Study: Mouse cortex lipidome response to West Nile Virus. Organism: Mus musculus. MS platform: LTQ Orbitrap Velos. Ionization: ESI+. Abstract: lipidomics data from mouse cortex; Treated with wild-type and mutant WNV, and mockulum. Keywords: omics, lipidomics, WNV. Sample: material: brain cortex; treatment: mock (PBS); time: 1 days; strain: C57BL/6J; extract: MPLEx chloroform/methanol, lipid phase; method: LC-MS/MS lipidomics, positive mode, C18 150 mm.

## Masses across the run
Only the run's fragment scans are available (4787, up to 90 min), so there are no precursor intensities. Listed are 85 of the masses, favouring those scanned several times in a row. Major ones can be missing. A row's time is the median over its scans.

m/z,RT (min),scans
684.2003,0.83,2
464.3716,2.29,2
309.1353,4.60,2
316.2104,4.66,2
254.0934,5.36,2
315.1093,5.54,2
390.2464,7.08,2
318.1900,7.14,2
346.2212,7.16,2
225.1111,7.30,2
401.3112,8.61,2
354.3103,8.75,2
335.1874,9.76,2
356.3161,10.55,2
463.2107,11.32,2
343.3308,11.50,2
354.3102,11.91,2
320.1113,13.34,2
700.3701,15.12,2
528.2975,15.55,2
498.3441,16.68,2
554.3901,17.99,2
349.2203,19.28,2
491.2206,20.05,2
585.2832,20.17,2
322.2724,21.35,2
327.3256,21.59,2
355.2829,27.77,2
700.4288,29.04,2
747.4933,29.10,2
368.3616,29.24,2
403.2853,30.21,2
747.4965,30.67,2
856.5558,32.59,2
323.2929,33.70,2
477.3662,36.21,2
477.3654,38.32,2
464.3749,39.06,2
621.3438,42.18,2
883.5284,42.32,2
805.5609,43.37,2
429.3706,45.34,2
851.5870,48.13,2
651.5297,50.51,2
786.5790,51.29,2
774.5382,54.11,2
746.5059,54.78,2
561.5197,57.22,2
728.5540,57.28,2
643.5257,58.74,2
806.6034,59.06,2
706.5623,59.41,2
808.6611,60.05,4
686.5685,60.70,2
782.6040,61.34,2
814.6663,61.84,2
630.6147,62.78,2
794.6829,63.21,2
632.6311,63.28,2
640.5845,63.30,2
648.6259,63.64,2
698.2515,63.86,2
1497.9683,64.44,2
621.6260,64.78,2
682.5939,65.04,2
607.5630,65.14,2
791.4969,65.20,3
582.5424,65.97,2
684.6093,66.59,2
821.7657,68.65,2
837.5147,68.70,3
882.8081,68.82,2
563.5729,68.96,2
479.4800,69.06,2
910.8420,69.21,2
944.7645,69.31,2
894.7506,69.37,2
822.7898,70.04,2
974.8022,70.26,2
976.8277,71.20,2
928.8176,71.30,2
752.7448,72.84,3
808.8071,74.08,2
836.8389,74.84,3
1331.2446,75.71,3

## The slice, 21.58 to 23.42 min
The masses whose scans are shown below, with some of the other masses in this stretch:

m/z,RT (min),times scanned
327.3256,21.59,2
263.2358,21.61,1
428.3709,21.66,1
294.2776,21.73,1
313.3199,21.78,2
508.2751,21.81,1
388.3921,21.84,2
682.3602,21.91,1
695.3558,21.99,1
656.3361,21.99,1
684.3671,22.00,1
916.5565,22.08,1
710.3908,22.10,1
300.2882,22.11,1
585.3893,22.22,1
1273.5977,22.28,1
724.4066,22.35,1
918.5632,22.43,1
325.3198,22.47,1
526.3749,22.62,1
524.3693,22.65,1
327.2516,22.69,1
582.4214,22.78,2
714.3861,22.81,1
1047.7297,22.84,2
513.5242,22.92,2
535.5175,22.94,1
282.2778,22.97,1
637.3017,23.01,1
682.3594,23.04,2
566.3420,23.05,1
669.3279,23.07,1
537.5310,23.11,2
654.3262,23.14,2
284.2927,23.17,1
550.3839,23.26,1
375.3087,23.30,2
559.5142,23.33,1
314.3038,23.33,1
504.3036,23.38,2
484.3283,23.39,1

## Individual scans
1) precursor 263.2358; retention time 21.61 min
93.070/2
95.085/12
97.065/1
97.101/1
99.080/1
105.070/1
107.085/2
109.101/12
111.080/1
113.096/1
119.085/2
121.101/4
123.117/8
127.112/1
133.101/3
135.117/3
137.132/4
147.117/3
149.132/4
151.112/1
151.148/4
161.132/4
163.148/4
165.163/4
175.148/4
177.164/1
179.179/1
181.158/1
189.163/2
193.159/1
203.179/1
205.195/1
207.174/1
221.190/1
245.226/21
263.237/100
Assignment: The ion is C18H31O+. Likely class: Fatty Acyls.

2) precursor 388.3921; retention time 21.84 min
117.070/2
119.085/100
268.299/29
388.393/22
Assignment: The ion is C27H50N+. Likely class: Benzene and substituted derivatives.

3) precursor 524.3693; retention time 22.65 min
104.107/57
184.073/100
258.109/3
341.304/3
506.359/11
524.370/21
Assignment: [M+H]+ of LPC 18:0, C26H54NO7P (rule-based lipid annotation).

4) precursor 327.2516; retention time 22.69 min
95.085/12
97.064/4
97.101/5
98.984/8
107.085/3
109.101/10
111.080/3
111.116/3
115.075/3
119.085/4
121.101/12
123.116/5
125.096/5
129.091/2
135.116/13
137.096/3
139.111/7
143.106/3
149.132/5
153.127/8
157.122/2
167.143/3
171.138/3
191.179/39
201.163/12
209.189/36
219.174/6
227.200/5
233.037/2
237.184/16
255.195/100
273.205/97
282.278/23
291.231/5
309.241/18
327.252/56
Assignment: Ion C19H35O4+, likely [M+H]+ of C19H34O4; structure open.
Ranked candidates for C19H34O4 [M+H]+:
1,6-dioxacyclohenicosane-7,21-dione, O=C1CCCCCCCCCCCCCC(=O)OCCCCO1 (48%)
none of these (52%)

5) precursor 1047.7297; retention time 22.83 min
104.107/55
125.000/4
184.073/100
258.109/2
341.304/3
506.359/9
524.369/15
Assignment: The ion is C52H109N2O14P2+. Likely class: Glycerophospholipids.

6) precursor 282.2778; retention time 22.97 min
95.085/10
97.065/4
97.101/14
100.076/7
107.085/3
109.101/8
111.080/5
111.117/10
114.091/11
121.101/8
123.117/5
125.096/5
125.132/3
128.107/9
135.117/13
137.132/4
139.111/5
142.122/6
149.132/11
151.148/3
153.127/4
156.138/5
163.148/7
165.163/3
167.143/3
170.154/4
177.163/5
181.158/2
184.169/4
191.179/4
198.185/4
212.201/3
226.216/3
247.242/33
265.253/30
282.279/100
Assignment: Neutral losses: NH3 to 265.253, H2O + NH3 to 247.242. A weak lead: FA 18:1 amide, C18H35NO, [M+H]+.

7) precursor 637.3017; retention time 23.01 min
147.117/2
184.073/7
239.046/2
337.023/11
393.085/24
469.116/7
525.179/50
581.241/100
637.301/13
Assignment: Neutral losses: C4H8 to 581.241. Tentative formulas, best first: C27H50NaO15+, score 0.59. Top candidate: [M+Na]+ of C27H50O15. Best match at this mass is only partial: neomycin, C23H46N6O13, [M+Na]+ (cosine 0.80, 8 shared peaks).

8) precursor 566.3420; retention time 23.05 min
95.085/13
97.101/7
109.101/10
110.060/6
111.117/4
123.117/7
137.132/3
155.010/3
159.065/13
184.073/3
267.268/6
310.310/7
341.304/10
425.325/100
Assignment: The ion is C27H53NO9P+. Likely class: Glycerophospholipids.

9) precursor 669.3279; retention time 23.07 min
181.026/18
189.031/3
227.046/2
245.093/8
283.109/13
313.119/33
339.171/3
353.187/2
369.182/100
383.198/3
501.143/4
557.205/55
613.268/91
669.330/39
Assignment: Neutral losses: C4H8 to 613.268. Tentative formulas, best first: C41H46N2NaO5+, score 0.16.

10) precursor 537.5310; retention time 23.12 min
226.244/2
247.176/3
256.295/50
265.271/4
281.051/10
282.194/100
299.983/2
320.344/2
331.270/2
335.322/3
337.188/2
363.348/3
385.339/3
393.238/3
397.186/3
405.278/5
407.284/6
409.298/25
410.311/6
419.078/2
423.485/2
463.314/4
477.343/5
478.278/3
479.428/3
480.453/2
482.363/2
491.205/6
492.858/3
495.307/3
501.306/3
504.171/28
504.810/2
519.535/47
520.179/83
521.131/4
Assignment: The ion is C34H69N2O2+. A better scan would help confirm this. Much of the strong signal is not assigned to this ion.

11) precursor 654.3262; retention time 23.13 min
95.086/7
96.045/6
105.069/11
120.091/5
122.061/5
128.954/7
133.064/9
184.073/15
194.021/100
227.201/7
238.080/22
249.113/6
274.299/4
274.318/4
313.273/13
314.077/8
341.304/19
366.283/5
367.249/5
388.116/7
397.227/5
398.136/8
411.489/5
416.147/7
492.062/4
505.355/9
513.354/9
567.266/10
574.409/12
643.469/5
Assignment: By mass alone: 105.069 C8H9+, 96.045 C5H6NO+, 95.086 C7H11+.

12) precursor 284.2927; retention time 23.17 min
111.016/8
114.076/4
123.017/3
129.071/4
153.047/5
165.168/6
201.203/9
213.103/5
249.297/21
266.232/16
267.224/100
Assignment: Tentative composition C18H38NO+. Much of the strong signal is not assigned to this ion.

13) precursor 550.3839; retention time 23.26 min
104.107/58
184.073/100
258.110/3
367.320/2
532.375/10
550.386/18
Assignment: Fragments are those of a lysophosphatidylcholine. Mass fits LPC 20:1, C28H56NO7P, as [M+H]+.

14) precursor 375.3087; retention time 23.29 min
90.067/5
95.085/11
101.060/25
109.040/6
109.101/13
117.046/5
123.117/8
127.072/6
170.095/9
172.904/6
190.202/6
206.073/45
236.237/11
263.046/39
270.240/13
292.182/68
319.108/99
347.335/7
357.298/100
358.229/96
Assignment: Neutral losses: H2O to 357.298. A weak lead: MG 18:0;O, C21H42O5, [M+H]+.

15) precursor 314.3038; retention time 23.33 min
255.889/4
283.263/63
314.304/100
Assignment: The ion is C19H40NO2+.

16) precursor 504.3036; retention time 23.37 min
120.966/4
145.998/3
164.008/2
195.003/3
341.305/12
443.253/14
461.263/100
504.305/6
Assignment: Lipid LPE 18:0 (C23H48NO7P, [M+Na]+), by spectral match. (lysophosphatidylethanolamine)

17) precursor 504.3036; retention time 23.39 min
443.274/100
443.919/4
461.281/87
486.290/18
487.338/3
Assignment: The ion is C23H48NNaO7P+. A better scan would help confirm this.

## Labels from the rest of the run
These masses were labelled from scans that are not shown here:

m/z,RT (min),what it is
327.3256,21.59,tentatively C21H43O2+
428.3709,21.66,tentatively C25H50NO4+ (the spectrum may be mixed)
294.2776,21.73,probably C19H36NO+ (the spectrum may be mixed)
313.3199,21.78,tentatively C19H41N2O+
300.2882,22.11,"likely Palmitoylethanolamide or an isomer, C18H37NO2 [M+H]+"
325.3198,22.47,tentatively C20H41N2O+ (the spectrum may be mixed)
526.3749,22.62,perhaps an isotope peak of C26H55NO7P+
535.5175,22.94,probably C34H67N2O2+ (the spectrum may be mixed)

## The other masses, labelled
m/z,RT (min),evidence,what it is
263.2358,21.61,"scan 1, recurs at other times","C18H31O+ (perhaps background, or a peak's tail)"
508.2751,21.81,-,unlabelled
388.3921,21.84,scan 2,C27H50N+
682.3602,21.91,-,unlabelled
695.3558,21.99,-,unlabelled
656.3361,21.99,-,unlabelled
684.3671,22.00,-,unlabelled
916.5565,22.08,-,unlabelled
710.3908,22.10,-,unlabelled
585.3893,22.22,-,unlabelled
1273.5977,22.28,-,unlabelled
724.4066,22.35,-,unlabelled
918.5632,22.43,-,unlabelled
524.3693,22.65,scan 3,"LPC 18:0, C26H54NO7P [M+H]+"
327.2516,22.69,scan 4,probably C19H34O4 [M+H]+
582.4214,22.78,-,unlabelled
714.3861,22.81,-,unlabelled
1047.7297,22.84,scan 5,C52H109N2O14P2+
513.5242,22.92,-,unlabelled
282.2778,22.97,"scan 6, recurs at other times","tentatively FA 18:1 amide, C18H35NO [M+H]+, usually a lab contaminant (perhaps background, or a peak's tail)"
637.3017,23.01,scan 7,unlabelled
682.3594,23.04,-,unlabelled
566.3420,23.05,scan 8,C27H53NO9P+
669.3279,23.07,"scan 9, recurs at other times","unlabelled (perhaps background, or a peak's tail)"
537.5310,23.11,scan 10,probably C34H69N2O2+ (the spectrum may be mixed)
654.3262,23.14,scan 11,unlabelled
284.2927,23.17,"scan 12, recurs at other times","tentatively C18H38NO+ (the spectrum may be mixed) (perhaps background, or a peak's tail)"
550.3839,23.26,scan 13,"LPC 20:1, C28H56NO7P [M+H]+"
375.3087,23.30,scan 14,"tentatively MG 18:0;O, C21H42O5 [M+H]+, usually a lab contaminant"
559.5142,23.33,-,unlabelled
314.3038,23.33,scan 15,C19H40NO2+
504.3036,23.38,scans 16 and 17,"putatively LPE 18:0, C23H48NO7P [M+Na]+"
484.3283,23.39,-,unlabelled